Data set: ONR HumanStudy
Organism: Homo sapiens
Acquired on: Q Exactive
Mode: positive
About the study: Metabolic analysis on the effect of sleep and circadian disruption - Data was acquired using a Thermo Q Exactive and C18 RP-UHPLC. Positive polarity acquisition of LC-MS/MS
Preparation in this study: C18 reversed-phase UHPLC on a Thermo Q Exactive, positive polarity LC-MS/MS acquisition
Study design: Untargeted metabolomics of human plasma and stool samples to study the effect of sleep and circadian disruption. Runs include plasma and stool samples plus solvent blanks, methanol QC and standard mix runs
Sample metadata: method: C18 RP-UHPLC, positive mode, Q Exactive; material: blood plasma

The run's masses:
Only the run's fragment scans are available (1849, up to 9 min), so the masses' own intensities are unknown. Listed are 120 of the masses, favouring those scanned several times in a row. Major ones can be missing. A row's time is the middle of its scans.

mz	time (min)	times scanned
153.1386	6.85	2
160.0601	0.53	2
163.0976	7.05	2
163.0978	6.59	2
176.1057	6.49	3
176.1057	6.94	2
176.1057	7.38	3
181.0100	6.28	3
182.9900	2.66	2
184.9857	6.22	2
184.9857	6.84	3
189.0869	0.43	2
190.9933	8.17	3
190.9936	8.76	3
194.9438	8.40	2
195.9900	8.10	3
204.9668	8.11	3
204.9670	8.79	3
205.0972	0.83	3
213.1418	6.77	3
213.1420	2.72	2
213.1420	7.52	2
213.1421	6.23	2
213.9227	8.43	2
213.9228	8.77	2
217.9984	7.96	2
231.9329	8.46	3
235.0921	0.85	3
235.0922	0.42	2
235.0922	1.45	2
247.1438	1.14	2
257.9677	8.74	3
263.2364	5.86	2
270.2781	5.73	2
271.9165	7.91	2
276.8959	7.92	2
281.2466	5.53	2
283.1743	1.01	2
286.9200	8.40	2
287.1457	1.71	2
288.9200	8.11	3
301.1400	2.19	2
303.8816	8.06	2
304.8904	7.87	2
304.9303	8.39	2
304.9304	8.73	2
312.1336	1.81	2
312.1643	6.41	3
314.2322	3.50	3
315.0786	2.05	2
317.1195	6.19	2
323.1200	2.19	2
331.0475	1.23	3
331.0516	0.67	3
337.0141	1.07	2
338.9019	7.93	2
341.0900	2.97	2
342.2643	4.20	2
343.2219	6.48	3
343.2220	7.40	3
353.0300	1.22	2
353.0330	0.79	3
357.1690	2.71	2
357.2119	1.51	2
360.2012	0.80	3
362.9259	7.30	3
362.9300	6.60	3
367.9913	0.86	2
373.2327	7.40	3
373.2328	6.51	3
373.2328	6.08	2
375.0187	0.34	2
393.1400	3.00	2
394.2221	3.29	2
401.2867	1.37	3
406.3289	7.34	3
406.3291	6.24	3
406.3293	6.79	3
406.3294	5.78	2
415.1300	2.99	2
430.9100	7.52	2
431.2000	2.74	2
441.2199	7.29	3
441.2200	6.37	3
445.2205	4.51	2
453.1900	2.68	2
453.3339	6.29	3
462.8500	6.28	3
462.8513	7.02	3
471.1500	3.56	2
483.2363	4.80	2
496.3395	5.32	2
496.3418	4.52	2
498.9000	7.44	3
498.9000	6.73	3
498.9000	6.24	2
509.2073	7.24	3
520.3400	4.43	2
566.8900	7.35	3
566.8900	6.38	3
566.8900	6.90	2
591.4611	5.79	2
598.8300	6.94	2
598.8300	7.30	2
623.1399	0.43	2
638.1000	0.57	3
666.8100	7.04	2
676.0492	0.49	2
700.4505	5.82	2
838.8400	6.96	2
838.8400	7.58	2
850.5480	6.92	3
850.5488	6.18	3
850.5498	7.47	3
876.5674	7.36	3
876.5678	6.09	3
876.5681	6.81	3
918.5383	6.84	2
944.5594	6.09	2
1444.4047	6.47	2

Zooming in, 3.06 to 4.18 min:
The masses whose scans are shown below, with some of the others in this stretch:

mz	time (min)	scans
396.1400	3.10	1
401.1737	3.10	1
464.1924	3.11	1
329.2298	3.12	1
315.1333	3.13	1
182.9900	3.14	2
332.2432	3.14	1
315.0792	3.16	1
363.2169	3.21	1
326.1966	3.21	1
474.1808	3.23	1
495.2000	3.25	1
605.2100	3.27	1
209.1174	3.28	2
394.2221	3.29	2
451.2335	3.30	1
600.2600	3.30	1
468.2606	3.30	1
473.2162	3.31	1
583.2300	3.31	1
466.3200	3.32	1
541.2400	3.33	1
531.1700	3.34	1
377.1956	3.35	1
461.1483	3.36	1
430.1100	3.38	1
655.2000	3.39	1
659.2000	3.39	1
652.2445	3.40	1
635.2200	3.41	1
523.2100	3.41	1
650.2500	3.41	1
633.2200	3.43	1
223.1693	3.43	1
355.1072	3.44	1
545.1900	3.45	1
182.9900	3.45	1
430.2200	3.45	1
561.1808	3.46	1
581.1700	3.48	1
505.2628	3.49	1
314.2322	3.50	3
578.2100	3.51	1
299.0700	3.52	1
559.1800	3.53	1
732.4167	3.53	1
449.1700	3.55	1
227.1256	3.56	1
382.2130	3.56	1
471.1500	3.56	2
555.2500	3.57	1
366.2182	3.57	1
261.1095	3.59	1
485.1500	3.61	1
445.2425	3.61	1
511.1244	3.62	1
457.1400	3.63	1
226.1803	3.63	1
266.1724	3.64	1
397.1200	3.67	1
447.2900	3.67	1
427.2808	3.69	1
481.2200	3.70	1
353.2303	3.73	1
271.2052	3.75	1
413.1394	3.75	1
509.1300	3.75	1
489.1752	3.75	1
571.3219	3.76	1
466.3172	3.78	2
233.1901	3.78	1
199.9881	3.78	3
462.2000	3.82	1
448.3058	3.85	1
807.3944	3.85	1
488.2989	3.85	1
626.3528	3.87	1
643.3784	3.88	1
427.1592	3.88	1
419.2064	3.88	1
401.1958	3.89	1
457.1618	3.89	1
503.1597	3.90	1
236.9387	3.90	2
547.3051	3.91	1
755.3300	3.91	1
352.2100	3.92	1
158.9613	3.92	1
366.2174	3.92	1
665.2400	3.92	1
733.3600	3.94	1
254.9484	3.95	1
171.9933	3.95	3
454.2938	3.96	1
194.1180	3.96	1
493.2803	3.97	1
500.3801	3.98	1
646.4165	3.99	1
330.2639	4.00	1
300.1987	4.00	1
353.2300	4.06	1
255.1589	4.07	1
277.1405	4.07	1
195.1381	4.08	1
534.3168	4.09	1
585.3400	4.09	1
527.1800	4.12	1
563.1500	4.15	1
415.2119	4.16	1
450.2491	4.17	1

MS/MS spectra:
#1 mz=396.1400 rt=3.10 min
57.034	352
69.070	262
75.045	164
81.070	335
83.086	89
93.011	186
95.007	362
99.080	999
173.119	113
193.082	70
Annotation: Fragments with one fitting formula: 83.086 C6H11+, 81.070 C6H9+, 75.045 C3H7O2+, 69.070 C5H9+, 57.034 C3H5O+.

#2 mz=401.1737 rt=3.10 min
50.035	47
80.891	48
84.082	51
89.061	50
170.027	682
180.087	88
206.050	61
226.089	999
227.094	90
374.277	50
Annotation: Fragments with one fitting formula: 84.082 C5H10N+. Formula candidates: C18H29N2O6S+, score 0.15.

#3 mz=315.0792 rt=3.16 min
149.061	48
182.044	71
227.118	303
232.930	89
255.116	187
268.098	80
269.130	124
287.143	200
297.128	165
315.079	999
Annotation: The ion is C10H16N2NaO8+. Another ion of the same compound would help confirm this.

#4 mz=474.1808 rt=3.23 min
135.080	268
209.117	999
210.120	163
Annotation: Ion formula probably C21H32NO9S+.
Peak formulas, by exact mass:
  m/z 209.117 C12H17O3+
  m/z 135.080 C9H11O+
Structure candidates for C21H28O9S [M+NH4]+, most likely first:
  CC(C)(c1ccc(OCC(O)CO)cc1)c1ccc(OCC(O)COS(=O)(=O)O)cc1 (in silico): 12%
  something else: 88%

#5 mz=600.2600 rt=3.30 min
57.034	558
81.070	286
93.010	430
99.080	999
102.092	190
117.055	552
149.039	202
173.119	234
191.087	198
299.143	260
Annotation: Fragments with one fitting formula: 117.055 C5H9O3+, 102.092 C5H12NO+, 81.070 C6H9+, 57.034 C3H5O+.

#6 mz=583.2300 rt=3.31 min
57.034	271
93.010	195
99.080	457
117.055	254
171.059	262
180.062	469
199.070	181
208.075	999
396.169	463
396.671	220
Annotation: Fragments with one fitting formula: 117.055 C5H9O3+, 57.034 C3H5O+.

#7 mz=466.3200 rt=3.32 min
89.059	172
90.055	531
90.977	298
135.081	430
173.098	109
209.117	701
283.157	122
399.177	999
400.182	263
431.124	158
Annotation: Fragments with one fitting formula: 90.055 C3H8NO2+, 89.059 C4H9O2+. Often a marker: 89.059 (polyethylene glycol unit); isomers are possible.

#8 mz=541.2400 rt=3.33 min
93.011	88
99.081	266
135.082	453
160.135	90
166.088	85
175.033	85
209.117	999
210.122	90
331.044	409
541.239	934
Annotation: Fragments with one fitting formula: 99.081 C6H11O+.

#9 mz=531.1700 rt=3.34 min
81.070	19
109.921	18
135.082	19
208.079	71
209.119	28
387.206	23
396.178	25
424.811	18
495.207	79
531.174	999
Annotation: Fragments with one fitting formula: 135.082 C9H11O+, 81.070 C6H9+.

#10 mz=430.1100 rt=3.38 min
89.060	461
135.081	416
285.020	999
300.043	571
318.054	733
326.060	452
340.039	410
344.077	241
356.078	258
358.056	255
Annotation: Fragments with one fitting formula: 89.060 C4H9O2+. Often a marker: 89.060 (polyethylene glycol unit); isomers are possible.

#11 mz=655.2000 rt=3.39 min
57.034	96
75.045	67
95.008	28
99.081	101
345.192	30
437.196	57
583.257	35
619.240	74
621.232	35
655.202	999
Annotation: Ion formula probably C31H36NaO14+.
Peak formulas, by exact mass:
  m/z 655.202 C31H36NaO14+ (precursor)
  m/z 345.192 C17H29O7+
  m/z 99.081 C6H11O+
  m/z 75.045 C3H7O2+
  m/z 57.034 C3H5O+

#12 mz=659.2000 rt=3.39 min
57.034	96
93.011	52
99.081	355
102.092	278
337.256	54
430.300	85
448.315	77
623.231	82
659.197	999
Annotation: Fragments with one fitting formula: 102.092 C5H12NO+, 57.034 C3H5O+.

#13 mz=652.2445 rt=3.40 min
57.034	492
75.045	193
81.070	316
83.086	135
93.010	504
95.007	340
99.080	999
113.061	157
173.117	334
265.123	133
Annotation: Fragments with one fitting formula: 113.061 C6H9O2+, 83.086 C6H11+, 81.070 C6H9+, 75.045 C3H7O2+, 57.034 C3H5O+.

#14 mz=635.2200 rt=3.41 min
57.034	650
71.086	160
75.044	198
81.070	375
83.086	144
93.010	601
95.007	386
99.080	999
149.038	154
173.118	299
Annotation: Fragments with one fitting formula: 83.086 C6H11+, 81.070 C6H9+, 75.044 C3H7O2+, 71.086 C5H11+, 57.034 C3H5O+.

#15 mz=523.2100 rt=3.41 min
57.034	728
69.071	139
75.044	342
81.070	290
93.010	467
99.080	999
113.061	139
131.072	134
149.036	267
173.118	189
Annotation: Fragments with one fitting formula: 113.061 C6H9O2+, 81.070 C6H9+, 75.044 C3H7O2+, 69.071 C5H9+, 57.034 C3H5O+.

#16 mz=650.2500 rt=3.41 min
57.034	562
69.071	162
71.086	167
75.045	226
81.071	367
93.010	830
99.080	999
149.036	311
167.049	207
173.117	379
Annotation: Fragments with one fitting formula: 81.071 C6H9+, 75.045 C3H7O2+, 71.086 C5H11+, 69.071 C5H9+, 57.034 C3H5O+.

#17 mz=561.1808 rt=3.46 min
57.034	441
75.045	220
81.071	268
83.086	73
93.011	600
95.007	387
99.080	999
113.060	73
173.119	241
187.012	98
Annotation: Fragments with one fitting formula: 113.060 C6H9O2+, 83.086 C6H11+, 81.071 C6H9+, 75.045 C3H7O2+, 57.034 C3H5O+.

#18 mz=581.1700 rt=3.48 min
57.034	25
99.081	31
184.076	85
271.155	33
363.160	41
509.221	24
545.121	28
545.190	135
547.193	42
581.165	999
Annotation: Fragments with one fitting formula: 99.081 C6H11O+, 57.034 C3H5O+.

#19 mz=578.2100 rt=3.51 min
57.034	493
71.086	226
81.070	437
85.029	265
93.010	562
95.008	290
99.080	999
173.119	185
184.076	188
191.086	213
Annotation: Fragments with one fitting formula: 85.029 C4H5O2+, 81.070 C6H9+, 71.086 C5H11+, 57.034 C3H5O+.

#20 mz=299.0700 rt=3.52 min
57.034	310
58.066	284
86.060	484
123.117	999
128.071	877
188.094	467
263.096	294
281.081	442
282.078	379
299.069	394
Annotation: Fragments with one fitting formula: 123.117 C9H15+, 86.060 C4H8NO+, 58.066 C3H8N+, 57.034 C3H5O+. Formula candidates: C12H15N2O5S+, score 0.17.

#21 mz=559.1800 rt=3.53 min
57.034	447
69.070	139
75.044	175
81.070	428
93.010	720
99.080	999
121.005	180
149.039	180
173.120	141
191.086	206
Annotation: Fragments with one fitting formula: 81.070 C6H9+, 75.044 C3H7O2+, 69.070 C5H9+, 57.034 C3H5O+.

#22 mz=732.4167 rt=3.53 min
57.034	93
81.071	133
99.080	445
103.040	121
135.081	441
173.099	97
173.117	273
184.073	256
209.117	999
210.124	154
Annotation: Fragments with one fitting formula: 81.071 C6H9+, 57.034 C3H5O+.

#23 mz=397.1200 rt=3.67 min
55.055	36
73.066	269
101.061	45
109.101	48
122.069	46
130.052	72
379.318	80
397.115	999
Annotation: Fragments with one fitting formula: 109.101 C8H13+, 101.061 C5H9O2+, 73.066 C4H9O+, 55.055 C4H7+. Formula candidates: C21H21N2O4S+, score 0.08.

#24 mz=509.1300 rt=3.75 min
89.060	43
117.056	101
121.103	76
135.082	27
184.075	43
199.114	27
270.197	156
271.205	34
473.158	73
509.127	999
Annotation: Fragments with one fitting formula: 135.082 C9H11O+, 89.060 C4H9O2+. Often a marker: 89.060 (polyethylene glycol unit); isomers are possible.

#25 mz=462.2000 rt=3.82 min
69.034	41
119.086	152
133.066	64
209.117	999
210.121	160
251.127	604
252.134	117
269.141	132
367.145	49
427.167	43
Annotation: Likely formula C20H28O11 ([M+NH4]+, ion C20H32NO11+).
Peak formulas, by exact mass:
  m/z 251.127 C14H19O4+
  m/z 209.117 C12H17O3+
  m/z 133.066 C9H9O+
  m/z 119.086 C9H11+
  m/z 69.034 C4H5O+

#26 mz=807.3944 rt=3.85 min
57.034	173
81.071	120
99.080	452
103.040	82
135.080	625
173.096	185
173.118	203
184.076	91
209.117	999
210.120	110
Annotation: Fragments with one fitting formula: 81.071 C6H9+, 57.034 C3H5O+.

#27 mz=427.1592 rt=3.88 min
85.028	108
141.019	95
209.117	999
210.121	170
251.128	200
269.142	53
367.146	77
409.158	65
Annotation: The ion is C20H27O10+.
Peak formulas, by exact mass:
  m/z 251.128 C14H19O4+
  m/z 209.117 C12H17O3+
  m/z 141.019 C6H5O4+
  m/z 85.028 C4H5O2+

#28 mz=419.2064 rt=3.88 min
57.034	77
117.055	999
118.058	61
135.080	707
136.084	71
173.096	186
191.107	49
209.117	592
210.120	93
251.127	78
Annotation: Likely formula C23H30O7 ([M+H]+, ion C23H31O7+).
Peak formulas, by exact mass:
  m/z 251.127 C14H19O4+
  m/z 209.117 C12H17O3+
  m/z 191.107 C12H15O2+
  m/z 173.096 C12H13O+
  m/z 135.080 C9H11O+
  m/z 117.055 C5H9O3+
  m/z 57.034 C3H5O+
Structure candidates for C23H30O7 [M+H]+, most likely first:
  CC(=O)OCC(O)COc1ccc(C(C)(C)c2ccc(OCC(O)CO)cc2)cc1 (in silico): 14%
  CC(=O)OC(CO)COc1ccc(C(C)(C)c2ccc(OCC(O)CO)cc2)cc1 (in silico): 5%
  something else: 81%

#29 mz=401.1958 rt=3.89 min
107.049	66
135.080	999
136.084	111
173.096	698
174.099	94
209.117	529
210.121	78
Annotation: Comes out with scan 28, and together they fit one molecule, C23H30O7, as [M+H]+ there and [M+H-H2O]+ here. So this ion is probably C23H29O6+.
Peak formulas, by exact mass:
  m/z 209.117 C12H17O3+
  m/z 173.096 C12H13O+
  m/z 135.080 C9H11O+
  m/z 107.049 C7H7O+

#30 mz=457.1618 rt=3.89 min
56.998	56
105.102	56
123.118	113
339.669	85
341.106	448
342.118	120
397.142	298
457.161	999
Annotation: Elutes with scan 28, and together they fit one molecule, C23H30O7, as [M+H]+ there and [M+K]+ here. So this ion is probably C23H30KO7+.

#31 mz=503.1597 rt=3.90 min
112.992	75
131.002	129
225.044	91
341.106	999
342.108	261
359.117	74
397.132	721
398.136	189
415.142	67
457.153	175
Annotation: Precursor loses CH2O2 to 457.153, C6H10O5 to 341.106. Formula candidates: C23H27N4O7S+, score 0.09.

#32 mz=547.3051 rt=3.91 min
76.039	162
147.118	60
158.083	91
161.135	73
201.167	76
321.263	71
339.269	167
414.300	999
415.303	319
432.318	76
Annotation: [M+NH4]+ of C26H43NO8S; a weak lead is CC(CCC(=O)NCC(=O)O)C1CCC2C3C(O)CC4CC(OS(=O)(=O)O)CCC4(C)C3CCC12C or something close to it.
Peak formulas, by exact mass:
  m/z 414.300 C23H44NO3S+
  m/z 339.269 C24H35O+
  m/z 201.167 C12H25S+
  m/z 161.135 C9H21S+
  m/z 76.039 C2H6NO2+
Structure candidates for C26H43NO8S [M+NH4]+, most likely first:
  CC(CCC(=O)NCC(=O)O)C1CCC2C3C(O)CC4CC(OS(=O)(=O)O)CCC4(C)C3CCC12C: 21%
  glycodeoxycholic acid 3-sulfate, CC(CCC(=O)NCC(=O)O)C1CCC2C3CCC4CC(OS(=O)(=O)O)CCC4(C)C3CC(O)C12C: 5%
  glycochenodeoxycholic acid 7-sulfate, CC(CCC(=O)NCC(=O)O)C1CCC2C3C(OS(=O)(=O)O)CC4CC(O)CCC4(C)C3CCC12C: 3%
  something else: 71%

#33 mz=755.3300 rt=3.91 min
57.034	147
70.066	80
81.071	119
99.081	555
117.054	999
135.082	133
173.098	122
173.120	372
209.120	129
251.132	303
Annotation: Fragments with one fitting formula: 117.054 C5H9O3+, 81.071 C6H9+, 70.066 C4H8N+, 57.034 C3H5O+.

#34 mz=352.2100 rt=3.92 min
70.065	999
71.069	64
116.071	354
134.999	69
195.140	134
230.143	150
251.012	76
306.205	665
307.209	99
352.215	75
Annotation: Precursor loses CH2O2 to 306.205. Fragments with one fitting formula: 116.071 C5H10NO2+, 70.065 C4H8N+. Often a marker: 70.065 (proline immonium); isomers are possible. Formula candidates: C17H29F3NO3+, score 0.10.

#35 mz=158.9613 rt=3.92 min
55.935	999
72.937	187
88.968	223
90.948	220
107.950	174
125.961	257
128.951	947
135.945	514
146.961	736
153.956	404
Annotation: Reads as salt cluster ion.

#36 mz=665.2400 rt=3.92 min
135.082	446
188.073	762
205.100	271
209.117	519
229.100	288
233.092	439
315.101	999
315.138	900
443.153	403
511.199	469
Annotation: Not annotated.

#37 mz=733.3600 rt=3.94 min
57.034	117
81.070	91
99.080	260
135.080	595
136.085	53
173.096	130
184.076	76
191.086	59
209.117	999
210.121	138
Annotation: Fragments with one fitting formula: 81.070 C6H9+, 57.034 C3H5O+. Formula candidates: C30H57N2O18+, score 0.17.

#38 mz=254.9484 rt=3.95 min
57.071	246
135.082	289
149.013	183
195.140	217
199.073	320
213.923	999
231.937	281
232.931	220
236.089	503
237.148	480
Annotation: Reads as inorganic or metal-containing ion. A better scan would help confirm this.

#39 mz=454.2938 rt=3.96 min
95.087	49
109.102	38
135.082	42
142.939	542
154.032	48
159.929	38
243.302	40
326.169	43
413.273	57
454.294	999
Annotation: The ion is C26H41NNaO4+. Another ion of the same compound would help confirm this.

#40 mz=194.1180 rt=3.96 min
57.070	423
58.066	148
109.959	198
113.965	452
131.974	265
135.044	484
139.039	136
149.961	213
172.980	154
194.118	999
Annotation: Ion formula probably C11H16NO2+.

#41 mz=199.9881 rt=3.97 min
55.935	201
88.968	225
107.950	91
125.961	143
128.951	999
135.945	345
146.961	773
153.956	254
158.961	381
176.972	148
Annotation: Reads as inorganic or metal-containing ion.

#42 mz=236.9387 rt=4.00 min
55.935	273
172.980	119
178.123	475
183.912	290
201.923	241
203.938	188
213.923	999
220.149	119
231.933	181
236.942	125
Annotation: Reads as inorganic or metal-containing ion.

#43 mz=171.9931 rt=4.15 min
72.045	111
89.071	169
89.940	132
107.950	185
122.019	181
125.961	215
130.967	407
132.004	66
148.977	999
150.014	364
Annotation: Reads as inorganic or metal-containing ion.

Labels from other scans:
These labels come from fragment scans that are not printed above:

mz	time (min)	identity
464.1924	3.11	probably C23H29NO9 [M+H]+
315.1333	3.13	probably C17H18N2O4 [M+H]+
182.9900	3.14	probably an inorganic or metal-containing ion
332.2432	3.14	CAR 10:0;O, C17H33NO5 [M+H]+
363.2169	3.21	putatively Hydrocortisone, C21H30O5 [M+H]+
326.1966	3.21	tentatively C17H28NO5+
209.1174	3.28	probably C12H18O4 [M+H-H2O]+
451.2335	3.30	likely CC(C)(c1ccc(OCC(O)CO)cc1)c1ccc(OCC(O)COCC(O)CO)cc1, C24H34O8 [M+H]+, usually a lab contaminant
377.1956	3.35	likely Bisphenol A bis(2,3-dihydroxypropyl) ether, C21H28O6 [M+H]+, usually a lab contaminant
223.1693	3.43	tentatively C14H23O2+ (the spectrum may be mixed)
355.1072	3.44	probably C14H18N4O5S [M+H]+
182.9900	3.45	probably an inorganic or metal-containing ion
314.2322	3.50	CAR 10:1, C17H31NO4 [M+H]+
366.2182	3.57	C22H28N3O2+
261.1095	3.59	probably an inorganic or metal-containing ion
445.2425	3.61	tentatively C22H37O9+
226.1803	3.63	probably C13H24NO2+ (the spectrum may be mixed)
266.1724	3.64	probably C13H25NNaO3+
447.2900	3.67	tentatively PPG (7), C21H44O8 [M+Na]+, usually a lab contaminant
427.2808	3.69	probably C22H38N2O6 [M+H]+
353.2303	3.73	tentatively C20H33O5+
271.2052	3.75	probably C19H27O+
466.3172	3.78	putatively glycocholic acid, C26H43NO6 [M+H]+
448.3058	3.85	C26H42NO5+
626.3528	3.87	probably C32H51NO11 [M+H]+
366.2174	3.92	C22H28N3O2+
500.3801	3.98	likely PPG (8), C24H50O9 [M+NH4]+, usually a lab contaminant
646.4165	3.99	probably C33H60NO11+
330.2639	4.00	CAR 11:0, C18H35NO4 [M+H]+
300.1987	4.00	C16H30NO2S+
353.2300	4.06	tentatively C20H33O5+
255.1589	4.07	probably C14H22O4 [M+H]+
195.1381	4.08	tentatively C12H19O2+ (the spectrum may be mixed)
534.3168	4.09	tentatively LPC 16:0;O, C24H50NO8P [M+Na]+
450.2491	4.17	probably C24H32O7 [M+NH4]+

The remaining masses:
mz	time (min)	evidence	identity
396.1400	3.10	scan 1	unknown
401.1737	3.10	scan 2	unknown
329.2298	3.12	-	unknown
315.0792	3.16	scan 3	probably C10H16N2NaO8+
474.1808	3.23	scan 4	tentatively C21H32NO9S+
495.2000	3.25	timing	probably [M+2Na-H]+ of the molecule that gives 451.2335 (C24H34O8), usually a lab contaminant
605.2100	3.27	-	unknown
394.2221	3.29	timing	probably [M+NH4]+ of the molecule that gives 377.1956 (likely Bisphenol A bis(2,3-dihydroxypropyl) ether), usually a lab contaminant
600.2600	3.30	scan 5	unknown
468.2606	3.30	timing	probably [M+NH4]+ of the molecule that gives 451.2335 (C24H34O8), usually a lab contaminant
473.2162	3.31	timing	probably [M+Na]+ of the molecule that gives 451.2335 (C24H34O8), usually a lab contaminant
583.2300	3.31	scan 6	unknown
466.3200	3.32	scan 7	unknown
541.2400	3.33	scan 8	unknown
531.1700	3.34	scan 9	unknown
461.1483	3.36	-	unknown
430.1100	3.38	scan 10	unknown
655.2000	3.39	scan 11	tentatively C31H36NaO14+
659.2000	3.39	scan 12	unknown
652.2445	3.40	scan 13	unknown
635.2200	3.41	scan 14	unknown
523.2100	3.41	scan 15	unknown
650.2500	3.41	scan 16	unknown
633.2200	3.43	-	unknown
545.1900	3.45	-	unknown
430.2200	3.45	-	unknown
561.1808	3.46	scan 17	unknown
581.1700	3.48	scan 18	unknown
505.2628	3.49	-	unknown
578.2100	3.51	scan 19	unknown
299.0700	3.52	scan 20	unknown
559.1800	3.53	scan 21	unknown
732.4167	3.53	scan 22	unknown
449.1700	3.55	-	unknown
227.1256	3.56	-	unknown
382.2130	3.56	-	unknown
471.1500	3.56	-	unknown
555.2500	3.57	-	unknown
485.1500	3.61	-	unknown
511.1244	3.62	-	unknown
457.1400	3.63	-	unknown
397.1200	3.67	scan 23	unknown
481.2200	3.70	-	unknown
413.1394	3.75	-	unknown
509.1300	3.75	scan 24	unknown
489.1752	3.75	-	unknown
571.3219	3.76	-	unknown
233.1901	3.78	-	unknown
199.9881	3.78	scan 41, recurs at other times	probably an inorganic or metal-containing ion (perhaps background, or a peak's tail)
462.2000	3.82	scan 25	probably C20H28O11 [M+NH4]+
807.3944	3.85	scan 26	unknown
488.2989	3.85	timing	probably [M+Na]+ of the molecule that gives 466.3172 (putatively glycocholic acid)
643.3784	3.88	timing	probably [M+NH4]+ of the molecule that gives 626.3528 (C32H51NO11)
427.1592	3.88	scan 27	C20H27O10+
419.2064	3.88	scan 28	probably C23H30O7 [M+H]+
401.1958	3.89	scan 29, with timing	probably [M+H-H2O]+ of the molecule that gives 419.2064 (C23H30O7)
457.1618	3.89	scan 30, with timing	probably [M+K]+ of the molecule that gives 419.2064 (C23H30O7)
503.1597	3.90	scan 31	unknown
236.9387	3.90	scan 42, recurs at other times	probably an inorganic or metal-containing ion (perhaps background, or a peak's tail)
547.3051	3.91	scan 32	tentatively CC(CCC(=O)NCC(=O)O)C1CCC2C3C(O)CC4CC(OS(=O)(=O)O)CCC4(C)C3CCC12C or an isomer, C26H43NO8S [M+NH4]+
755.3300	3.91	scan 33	unknown
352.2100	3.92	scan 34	unknown
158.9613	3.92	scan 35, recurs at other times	probably a salt cluster ion (perhaps background, or a peak's tail)
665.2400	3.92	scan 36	unknown
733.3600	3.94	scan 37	unknown
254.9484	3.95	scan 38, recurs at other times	probably an inorganic or metal-containing ion (perhaps background, or a peak's tail)
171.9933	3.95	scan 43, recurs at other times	probably an inorganic or metal-containing ion (perhaps background, or a peak's tail)
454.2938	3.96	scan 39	probably C26H41NNaO4+
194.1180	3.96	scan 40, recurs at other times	tentatively C11H16NO2+ (perhaps background, or a peak's tail)
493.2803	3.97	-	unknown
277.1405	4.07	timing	probably [M+Na]+ of the molecule that gives 255.1589 (C14H22O4)
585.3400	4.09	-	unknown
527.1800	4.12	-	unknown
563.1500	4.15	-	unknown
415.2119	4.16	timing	probably [M+H-H2O]+ of the molecule that gives 450.2491 (C24H32O7)

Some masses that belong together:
- At 3.30 min, 4 masses probably come from one molecule, likely CC(C)(c1ccc(OCC(O)CO)cc1)c1ccc(OCC(O)COCC(O)CO)cc1 (C24H34O8), usually a lab contaminant: 451.2335 [M+H]+, 473.2162 [M+Na]+, 468.2606 [M+NH4]+ and 495.2000 [M+2Na-H]+.
- At 3.35 min, 2 masses probably come from one molecule, likely Bisphenol A bis(2,3-dihydroxypropyl) ether (C21H28O6), usually a lab contaminant: 377.1956 [M+H]+ and 394.2221 [M+NH4]+.
- At 3.78 min, 2 masses probably come from one molecule, putatively glycocholic acid (C26H43NO6): 466.3172 [M+H]+ and 488.2989 [M+Na]+.
- At 3.87 min, 2 masses probably come from one molecule, C32H51NO11: 626.3528 [M+H]+ and 643.3784 [M+NH4]+.
- At 3.88 min, 3 masses probably come from one molecule, C23H30O7: 419.2064 [M+H]+, 457.1618 [M+K]+ and 401.1958 [M+H-H2O]+.
- At 4.07 min, 2 masses probably come from one molecule, C14H22O4: 255.1589 [M+H]+ and 277.1405 [M+Na]+.
- At 4.17 min, 2 masses probably come from one molecule, C24H32O7: 450.2491 [M+NH4]+ and 415.2119 [M+H-H2O]+.